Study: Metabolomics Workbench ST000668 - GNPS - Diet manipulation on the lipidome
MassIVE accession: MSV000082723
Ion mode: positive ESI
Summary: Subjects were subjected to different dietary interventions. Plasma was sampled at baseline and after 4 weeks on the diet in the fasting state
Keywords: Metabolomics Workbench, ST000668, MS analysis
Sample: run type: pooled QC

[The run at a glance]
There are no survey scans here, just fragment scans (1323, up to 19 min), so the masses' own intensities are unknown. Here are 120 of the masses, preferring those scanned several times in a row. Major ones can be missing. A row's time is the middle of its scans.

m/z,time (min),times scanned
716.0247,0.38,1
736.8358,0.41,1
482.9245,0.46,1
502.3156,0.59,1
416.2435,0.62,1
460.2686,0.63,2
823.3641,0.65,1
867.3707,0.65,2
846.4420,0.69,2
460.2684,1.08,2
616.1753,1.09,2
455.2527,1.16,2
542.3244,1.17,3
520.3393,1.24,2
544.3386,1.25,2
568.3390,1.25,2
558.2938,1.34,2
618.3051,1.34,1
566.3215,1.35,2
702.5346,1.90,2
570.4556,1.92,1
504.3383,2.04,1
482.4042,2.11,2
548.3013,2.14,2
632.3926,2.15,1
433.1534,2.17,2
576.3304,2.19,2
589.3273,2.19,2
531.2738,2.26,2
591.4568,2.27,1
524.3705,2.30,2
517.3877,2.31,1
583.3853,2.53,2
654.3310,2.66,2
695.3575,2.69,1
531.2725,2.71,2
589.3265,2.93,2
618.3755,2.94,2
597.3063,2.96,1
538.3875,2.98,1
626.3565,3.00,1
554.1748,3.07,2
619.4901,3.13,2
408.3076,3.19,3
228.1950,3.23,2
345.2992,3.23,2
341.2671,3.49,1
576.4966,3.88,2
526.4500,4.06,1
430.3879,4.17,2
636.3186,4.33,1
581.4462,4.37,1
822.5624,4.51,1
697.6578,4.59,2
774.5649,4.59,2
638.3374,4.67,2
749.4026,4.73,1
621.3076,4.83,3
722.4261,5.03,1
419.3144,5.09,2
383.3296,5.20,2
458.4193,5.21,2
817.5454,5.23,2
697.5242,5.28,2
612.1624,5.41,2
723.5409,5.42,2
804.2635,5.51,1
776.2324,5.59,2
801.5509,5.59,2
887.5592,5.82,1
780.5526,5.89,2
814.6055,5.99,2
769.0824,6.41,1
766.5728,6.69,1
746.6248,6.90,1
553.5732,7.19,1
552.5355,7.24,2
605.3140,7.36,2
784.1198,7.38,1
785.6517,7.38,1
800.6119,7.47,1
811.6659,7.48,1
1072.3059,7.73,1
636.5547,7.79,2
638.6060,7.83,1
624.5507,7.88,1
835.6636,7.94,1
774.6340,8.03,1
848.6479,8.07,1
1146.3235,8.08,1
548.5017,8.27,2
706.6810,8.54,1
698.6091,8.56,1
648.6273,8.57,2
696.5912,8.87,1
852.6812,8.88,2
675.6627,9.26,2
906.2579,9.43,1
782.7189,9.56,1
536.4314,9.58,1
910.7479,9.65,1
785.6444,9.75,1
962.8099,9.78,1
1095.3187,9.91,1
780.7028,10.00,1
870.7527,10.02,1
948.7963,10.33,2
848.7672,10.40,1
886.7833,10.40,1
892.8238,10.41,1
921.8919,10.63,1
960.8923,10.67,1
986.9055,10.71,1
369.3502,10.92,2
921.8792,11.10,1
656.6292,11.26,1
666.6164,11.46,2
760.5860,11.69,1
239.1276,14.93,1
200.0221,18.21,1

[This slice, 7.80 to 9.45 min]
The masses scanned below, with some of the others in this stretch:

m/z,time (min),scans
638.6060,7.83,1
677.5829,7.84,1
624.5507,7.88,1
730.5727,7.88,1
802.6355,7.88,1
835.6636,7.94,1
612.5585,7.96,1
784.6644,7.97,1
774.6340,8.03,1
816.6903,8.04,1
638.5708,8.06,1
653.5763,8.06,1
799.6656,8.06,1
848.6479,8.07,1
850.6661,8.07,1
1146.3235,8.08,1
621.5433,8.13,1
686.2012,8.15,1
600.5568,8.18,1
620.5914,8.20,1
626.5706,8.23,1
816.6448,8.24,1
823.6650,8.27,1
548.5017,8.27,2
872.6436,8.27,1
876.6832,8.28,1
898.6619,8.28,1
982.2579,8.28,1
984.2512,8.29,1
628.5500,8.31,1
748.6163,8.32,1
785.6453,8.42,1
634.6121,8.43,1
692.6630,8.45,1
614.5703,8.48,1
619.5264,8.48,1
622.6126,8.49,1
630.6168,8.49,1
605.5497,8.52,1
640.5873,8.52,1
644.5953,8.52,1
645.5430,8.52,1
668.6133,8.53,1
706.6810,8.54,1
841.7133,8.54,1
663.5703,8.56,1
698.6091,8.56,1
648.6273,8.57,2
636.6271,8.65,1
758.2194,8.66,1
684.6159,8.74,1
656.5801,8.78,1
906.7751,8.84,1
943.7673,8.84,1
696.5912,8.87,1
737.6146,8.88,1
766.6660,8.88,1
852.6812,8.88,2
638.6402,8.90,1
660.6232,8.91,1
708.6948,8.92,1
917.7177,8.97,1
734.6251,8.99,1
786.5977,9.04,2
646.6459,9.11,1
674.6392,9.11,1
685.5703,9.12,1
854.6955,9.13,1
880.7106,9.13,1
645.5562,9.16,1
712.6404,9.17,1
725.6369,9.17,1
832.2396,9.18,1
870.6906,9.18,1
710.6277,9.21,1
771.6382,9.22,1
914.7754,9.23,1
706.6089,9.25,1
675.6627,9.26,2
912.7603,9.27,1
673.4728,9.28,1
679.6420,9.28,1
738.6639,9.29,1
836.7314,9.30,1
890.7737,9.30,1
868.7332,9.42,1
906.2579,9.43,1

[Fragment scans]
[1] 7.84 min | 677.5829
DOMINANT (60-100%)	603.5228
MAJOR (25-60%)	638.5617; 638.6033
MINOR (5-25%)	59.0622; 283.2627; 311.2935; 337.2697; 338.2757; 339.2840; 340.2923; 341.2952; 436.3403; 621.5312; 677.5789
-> Tentative composition C41H77N2O5+. This ion alone may not settle the call.

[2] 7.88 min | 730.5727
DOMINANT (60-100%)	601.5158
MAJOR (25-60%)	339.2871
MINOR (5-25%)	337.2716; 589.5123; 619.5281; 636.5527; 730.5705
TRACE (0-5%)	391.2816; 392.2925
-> Ion formula C41H81NO7P+; adduct and structure open. Class: Glycerophospholipids.
Annotated peaks:
  337.2716: C21H37O3+
  339.2871: C21H39O3+
  601.5158: C39H69O4+
  730.5705: C41H81NO7P+ (precursor)

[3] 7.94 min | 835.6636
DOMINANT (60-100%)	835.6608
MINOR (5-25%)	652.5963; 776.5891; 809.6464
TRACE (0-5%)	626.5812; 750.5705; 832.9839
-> C47H93N2NaO6P+; most likely C47H93N2O6P as [M+Na]+. No structure assigned. Class: Sphingolipids.
Annotated peaks:
  626.5812: C40H77NNaO2+
  776.5891: C44H84NNaO6P+
  835.6608: C47H93N2NaO6P+ (precursor)

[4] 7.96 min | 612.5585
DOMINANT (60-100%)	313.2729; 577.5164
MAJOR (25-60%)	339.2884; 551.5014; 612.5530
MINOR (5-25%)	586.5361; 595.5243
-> C37H74NO5+; most likely C37H70O5 as [M+NH4]+. No structure assigned. Class: Glycerolipids.
Annotated peaks:
  313.2729: C19H37O3+
  339.2884: C21H39O3+
  551.5014: C35H67O4+
  577.5164: C37H69O4+
  586.5361: C35H72NO5+
  612.5530: C37H74NO5+ (precursor)

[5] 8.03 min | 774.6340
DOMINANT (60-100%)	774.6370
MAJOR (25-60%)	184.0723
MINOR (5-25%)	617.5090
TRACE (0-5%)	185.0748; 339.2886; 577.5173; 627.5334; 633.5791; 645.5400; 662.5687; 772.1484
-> ether phosphatidylcholine; PC O-36:1; C44H88NO7P; [M+H]+.
Annotated peaks:
  184.0723: C5H15NO4P+
  339.2886: C21H39O3+
  577.5173: C37H69O4+
  627.5334: C41H71O4+
  633.5791: C41H77O4+
  774.6370: C44H89NO7P+ (precursor)

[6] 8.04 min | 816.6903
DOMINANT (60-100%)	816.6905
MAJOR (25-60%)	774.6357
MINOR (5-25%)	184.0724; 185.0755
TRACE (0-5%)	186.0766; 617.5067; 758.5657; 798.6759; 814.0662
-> Tentative composition C46H95N3O6P+. This ion alone may not settle the call.

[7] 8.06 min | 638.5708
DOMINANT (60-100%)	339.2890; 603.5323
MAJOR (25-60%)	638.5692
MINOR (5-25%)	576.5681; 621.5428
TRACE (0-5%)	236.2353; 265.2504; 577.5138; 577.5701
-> Fragments are those of a diacylglycerol. Mass fits DG 18:1_18:1, C39H72O5, as [M+NH4]+.
Annotated peaks:
  339.2890: C21H39O3+
  576.5681: C38H74NO2+
  603.5323: C39H71O4+
  621.5428: C39H73O5+
  638.5692: C39H76NO5+ (precursor)

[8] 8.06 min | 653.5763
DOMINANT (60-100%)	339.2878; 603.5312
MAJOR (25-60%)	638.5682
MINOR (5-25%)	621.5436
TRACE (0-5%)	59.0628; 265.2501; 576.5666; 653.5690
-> C39H77N2O5+; most likely C39H73NO5 as [M+NH4]+. No structure assigned.

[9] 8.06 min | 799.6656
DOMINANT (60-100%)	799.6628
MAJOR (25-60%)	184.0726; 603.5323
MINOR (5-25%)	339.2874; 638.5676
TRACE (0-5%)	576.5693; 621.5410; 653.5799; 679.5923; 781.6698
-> Fragments are those of a sphingomyelin. Mass fits SM 41:2;O2, C46H91N2O6P, as [M+H]+.
Annotated peaks:
  184.0726: C5H15NO4P+
  339.2874: C21H39O3+
  799.6628: C46H92N2O6P+ (precursor)

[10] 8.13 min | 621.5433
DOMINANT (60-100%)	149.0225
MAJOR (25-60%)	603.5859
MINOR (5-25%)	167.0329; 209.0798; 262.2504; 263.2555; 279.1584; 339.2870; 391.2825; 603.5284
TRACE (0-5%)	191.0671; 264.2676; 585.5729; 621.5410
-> Comes out with scan 7, and the two masses fit one molecule, C39H72O5, as [M+NH4]+ there and [M+H]+ here. So this ion is probably C39H73O5+.
Annotated peaks:
  149.0225: C8H5O3+
  167.0329: C8H7O4+
  209.0798: C11H13O4+
  279.1584: C16H23O4+
  339.2870: C21H39O3+
  621.5410: C39H73O5+ (precursor)

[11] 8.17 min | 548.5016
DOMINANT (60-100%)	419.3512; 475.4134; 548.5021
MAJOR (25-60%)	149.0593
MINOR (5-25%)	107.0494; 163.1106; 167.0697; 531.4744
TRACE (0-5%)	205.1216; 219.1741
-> Ion formula C35H66NO3+; adduct and structure open. Class: Fatty Acyls.
Annotated peaks:
  107.0494: C7H7O+
  149.0593: C9H9O2+
  163.1106: C11H15O+
  167.0697: C9H11O3+
  419.3512: C27H47O3+
  475.4134: C31H55O3+
  531.4744: C35H63O3+
  548.5021: C35H66NO3+ (precursor)

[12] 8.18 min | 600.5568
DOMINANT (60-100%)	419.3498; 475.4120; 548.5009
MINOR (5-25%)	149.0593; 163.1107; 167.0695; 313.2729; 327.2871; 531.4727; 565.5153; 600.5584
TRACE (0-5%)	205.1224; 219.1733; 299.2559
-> Formula candidates: C36H74NO5+ 0.42.

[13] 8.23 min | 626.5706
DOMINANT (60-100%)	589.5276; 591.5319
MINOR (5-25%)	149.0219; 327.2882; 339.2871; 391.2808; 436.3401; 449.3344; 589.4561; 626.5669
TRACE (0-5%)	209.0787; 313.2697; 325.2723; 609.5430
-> [M+NH4]+ of DG 17:0_18:1, C38H72O5 (rule-based lipid annotation).
Annotated peaks:
  327.2882: C20H39O3+
  339.2871: C21H39O3+
  591.5319: C38H71O4+
  609.5430: C38H73O5+
  626.5669: C38H76NO5+ (precursor)

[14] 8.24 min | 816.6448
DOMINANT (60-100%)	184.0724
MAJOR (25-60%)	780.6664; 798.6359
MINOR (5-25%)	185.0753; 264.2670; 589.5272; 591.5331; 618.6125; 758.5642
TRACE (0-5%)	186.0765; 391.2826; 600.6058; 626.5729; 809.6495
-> Lipid: PC 38:1 (C46H90NO8P, [M+H]+).
Annotated peaks:
  184.0724: C5H15NO4P+
  264.2670: C18H34N+
  591.5331: C38H71O4+
  758.5642: C42H81NO8P+
  798.6359: C46H89NO7P+

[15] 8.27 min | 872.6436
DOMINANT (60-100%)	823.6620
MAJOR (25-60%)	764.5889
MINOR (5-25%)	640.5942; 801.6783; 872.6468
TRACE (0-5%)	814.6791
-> Tentative composition C50H92NNaO7P+. This ion alone may not settle the call.

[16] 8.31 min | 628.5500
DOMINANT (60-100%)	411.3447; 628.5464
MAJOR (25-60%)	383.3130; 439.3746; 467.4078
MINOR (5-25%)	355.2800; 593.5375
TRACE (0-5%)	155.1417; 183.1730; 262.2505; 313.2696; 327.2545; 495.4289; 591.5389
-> Ion formula C37H74NO6+; adduct and structure open. Class: Glycerolipids.
Annotated peaks:
  183.1730: C12H23O+
  383.3130: C23H43O4+
  411.3447: C25H47O4+
  439.3746: C27H51O4+
  467.4078: C29H55O4+
  628.5464: C37H74NO6+ (precursor)

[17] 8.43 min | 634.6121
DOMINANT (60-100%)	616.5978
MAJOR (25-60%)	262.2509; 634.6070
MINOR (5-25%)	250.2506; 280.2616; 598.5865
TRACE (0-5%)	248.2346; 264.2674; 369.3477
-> Ion formula C41H80NO3+; adduct and structure open.
Annotated peaks:
  262.2509: C18H32N+
  280.2616: C18H34NO+
  616.5978: C41H78NO2+
  634.6070: C41H80NO3+ (precursor)

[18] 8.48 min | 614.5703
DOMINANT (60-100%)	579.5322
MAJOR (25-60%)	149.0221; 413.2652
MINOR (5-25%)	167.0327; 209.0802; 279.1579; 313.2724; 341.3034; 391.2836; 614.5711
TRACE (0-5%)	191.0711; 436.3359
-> Tentative composition C37H76NO5+.
Annotated peaks:
  313.2724: C19H37O3+
  341.3034: C21H41O3+
  579.5322: C37H71O4+
  614.5711: C37H76NO5+ (precursor)

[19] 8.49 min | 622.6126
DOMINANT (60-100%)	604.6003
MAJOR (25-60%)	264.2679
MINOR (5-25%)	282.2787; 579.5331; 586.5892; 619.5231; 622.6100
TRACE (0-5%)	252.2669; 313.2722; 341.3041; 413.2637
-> ceramide; Cer 18:1;O2/22:0; C40H79NO3; [M+H]+.
Annotated peaks:
  264.2679: C18H34N+
  282.2787: C18H36NO+
  586.5892: C40H76NO+
  604.6003: C40H78NO2+
  622.6100: C40H80NO3+ (precursor)

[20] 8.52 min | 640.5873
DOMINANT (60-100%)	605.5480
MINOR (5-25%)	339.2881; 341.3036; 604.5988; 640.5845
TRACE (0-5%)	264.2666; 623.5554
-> C39H78NO5+; most likely C39H74O5 as [M+NH4]+. No structure assigned. Class: Glycerolipids.
Annotated peaks:
  339.2881: C21H39O3+
  341.3036: C21H41O3+
  605.5480: C39H73O4+
  640.5845: C39H78NO5+ (precursor)

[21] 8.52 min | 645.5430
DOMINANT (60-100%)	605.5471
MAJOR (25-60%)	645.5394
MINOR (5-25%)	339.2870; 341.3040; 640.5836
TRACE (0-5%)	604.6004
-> Comes out with scan 20, and together they fit one molecule, C39H74O5, as [M+NH4]+ there and [M+Na]+ here. The ion is then C39H74NaO5+.
Annotated peaks:
  341.3040: C21H41O3+
  645.5394: C39H74NaO5+ (precursor)

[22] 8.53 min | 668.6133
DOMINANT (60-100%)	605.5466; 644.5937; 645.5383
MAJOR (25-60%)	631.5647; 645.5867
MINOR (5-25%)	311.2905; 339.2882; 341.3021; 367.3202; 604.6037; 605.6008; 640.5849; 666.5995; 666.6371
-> Tentative composition C41H82NO5+.

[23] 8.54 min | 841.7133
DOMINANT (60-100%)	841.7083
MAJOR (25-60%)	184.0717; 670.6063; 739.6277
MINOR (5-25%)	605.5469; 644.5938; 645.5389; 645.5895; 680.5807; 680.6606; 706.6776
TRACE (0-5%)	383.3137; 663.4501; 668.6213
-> Lipid: SM 44:2;O2 (C49H97N2O6P, [M+H]+).
Annotated peaks:
  644.5938: C42H78NO3+
  841.7083: C49H98N2O6P+ (precursor)

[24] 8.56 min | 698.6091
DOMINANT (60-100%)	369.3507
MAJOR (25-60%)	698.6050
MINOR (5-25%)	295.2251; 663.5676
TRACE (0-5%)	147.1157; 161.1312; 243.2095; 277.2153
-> C45H80NO4+; most likely C45H76O4 as [M+NH4]+. No structure assigned. Class: Steroids and steroid derivatives.
Annotated peaks:
  295.2251: C18H31O3+
  369.3507: C27H45+
  663.5676: C45H75O3+
  698.6050: C45H80NO4+ (precursor)

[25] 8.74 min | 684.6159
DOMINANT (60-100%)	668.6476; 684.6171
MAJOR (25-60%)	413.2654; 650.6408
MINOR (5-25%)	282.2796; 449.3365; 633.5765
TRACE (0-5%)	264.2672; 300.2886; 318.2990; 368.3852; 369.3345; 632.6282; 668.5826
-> Reads as inorganic or metal-containing ion.

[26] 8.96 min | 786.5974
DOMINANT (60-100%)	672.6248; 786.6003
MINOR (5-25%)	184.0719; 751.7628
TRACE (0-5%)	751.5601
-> Tentative composition C44H85NO8P+.

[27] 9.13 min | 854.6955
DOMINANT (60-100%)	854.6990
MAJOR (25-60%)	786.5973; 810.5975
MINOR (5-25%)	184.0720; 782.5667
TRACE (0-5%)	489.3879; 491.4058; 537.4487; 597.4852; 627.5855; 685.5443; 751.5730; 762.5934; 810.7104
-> Tentative composition C50H97NO7P+. This scan alone may not settle the call.

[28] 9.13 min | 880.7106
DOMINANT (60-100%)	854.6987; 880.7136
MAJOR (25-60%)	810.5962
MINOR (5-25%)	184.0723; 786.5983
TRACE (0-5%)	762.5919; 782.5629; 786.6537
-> A weak lead: PC O-44:4, C52H98NO7P, [M+H]+.
Annotated peaks:
  184.0723: C5H15NO4P+
  854.6987: C50H97NO7P+
  880.7136: C52H99NO7P+ (precursor)

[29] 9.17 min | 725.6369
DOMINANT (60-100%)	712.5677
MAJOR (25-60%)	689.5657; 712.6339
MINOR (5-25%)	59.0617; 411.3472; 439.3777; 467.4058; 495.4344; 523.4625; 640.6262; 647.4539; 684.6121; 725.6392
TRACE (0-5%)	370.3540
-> Tentative composition C43H85N2O6+. This ion alone may not settle the call. Some main peaks are unassigned, so the spectrum may be mixed.

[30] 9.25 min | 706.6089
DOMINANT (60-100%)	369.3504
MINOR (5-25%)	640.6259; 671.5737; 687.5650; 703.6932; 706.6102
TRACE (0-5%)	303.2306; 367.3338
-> [M+NH4]+ of CE 20:4;O, C47H76O3.
Annotated peaks:
  303.2306: C20H31O2+
  367.3338: C27H43+
  369.3504: C27H45+
  671.5737: C47H75O2+
  706.6102: C47H80NO3+ (precursor)

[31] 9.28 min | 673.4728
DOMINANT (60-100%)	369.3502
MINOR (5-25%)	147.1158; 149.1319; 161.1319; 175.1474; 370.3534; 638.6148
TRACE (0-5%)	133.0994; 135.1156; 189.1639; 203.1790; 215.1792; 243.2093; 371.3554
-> By mass alone: 161.1319 C12H17+, 149.1319 C11H17+, 147.1158 C11H15+.

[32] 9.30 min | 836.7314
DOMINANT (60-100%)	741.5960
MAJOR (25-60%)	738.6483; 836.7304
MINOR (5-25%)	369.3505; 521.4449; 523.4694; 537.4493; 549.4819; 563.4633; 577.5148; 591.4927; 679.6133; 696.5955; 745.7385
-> Tentative composition C51H98NO7+. This spectrum alone may not be enough to confirm it.

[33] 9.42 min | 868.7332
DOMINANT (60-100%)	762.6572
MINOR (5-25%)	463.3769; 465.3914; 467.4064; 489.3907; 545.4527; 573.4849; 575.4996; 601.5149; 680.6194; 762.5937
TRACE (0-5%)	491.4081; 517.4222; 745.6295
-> Tentative composition C55H98NO6+. Class: Glycerolipids.
Annotated peaks:
  463.3769: C29H51O4+
  465.3914: C29H53O4+
  467.4064: C29H55O4+
  489.3907: C31H53O4+
  491.4081: C31H55O4+
  517.4222: C33H57O4+
  545.4527: C35H61O4+
  573.4849: C37H65O4+
  575.4996: C37H67O4+
  601.5149: C39H69O4+
  680.6194: C42H82NO5+
  745.6295: C47H85O6+
  762.6572: C47H88NO6+

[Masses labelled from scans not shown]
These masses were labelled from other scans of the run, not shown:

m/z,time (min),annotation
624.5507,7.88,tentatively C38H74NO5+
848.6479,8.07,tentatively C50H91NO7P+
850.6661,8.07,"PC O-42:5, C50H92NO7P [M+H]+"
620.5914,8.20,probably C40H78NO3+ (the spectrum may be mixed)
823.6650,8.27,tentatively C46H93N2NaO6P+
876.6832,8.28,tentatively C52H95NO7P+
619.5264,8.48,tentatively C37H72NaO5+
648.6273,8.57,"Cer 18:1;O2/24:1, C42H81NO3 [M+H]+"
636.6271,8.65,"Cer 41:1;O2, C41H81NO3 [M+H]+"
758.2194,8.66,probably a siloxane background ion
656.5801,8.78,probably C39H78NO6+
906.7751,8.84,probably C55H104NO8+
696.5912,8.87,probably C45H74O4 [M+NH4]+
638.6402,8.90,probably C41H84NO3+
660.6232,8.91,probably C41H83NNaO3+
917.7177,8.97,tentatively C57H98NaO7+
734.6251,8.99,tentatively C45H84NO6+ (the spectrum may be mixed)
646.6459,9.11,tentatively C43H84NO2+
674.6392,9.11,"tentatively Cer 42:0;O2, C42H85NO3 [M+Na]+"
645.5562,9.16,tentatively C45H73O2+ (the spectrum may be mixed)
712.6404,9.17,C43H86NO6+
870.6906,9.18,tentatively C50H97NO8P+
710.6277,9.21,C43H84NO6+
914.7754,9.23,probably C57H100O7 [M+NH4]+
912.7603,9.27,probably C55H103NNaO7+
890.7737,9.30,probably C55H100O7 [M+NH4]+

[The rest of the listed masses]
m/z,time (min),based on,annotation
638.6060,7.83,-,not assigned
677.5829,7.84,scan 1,tentatively C41H77N2O5+
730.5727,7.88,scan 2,C41H81NO7P+
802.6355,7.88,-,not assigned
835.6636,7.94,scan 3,probably C47H93N2O6P [M+Na]+
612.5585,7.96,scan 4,probably C37H70O5 [M+NH4]+
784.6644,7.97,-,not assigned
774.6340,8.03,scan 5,"PC O-36:1, C44H88NO7P [M+H]+"
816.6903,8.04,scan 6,tentatively C46H95N3O6P+
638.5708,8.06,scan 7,"DG 18:1_18:1, C39H72O5 [M+NH4]+"
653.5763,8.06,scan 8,probably C39H73NO5 [M+NH4]+
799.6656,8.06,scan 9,"SM 41:2;O2, C46H91N2O6P [M+H]+"
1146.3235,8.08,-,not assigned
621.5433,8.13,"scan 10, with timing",probably [M+H]+ of the molecule that gives 638.5708 (DG 18:1_18:1)
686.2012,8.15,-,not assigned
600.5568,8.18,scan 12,not assigned
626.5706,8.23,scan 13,"DG 17:0_18:1, C38H72O5 [M+NH4]+"
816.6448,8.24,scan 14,"PC 38:1, C46H90NO8P [M+H]+"
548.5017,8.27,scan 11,C35H66NO3+
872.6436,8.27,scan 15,tentatively C50H92NNaO7P+
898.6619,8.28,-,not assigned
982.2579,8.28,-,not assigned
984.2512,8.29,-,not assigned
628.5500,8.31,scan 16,C37H74NO6+
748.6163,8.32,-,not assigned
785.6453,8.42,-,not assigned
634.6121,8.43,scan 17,C41H80NO3+
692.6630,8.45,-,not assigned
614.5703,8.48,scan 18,tentatively C37H76NO5+
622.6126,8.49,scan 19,"Cer 18:1;O2/22:0, C40H79NO3 [M+H]+"
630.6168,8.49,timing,probably [M+H-H2O]+ of the molecule that gives 648.6273 (Cer 18:1;O2/24:1)
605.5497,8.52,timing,probably [M+H-H2O]+ of the molecule that gives 640.5873 (C39H74O5)
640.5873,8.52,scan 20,probably C39H74O5 [M+NH4]+
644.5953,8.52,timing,probably [M+Na]+ of the molecule that gives 622.6126 (Cer 18:1;O2/22:0)
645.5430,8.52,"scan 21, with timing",probably [M+Na]+ of the molecule that gives 640.5873 (C39H74O5)
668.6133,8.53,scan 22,tentatively C41H82NO5+
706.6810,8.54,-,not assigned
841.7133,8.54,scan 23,"SM 44:2;O2, C49H97N2O6P [M+H]+"
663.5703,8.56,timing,probably [M+H-H2O]+ of the molecule that gives 698.6091 (C45H76O4)
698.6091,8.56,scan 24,probably C45H76O4 [M+NH4]+
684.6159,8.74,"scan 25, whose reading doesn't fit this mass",not assigned
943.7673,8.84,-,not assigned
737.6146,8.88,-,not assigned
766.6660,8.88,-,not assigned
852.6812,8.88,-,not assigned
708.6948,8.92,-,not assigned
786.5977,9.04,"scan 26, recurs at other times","tentatively C44H85NO8P+ (perhaps background, or a peak's tail)"
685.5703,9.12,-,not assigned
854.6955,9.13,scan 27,tentatively C50H97NO7P+
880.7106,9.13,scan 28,"tentatively PC O-44:4, C52H98NO7P [M+H]+"
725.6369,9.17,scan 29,tentatively C43H85N2O6+ (the spectrum may be mixed)
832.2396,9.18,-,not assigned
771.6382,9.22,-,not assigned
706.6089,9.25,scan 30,"CE 20:4;O, C47H76O3 [M+NH4]+"
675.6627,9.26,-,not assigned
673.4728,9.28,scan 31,not assigned
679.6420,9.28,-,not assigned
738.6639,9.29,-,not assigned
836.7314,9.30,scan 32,tentatively C51H98NO7+
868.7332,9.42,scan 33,tentatively C55H98NO6+
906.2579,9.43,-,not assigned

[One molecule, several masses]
- At 8.06 min, 2 masses probably come from one molecule, DG 18:1_18:1 (C39H72O5): 638.5708 [M+NH4]+ and 621.5433 [M+H]+.
- At 8.49 min, 2 masses probably come from one molecule, Cer 18:1;O2/22:0 (C40H79NO3): 622.6126 [M+H]+ and 644.5953 [M+Na]+.
- At 8.52 min, 3 masses probably come from one molecule, C39H74O5: 640.5873 [M+NH4]+, 645.5430 [M+Na]+ and 605.5497 [M+H-H2O]+.
- At 8.56 min, 2 masses probably come from one molecule, C45H76O4: 698.6091 [M+NH4]+ and 663.5703 [M+H-H2O]+.
- At 8.57 min, 2 masses probably come from one molecule, Cer 18:1;O2/24:1 (C42H81NO3): 648.6273 [M+H]+ and 630.6168 [M+H-H2O]+.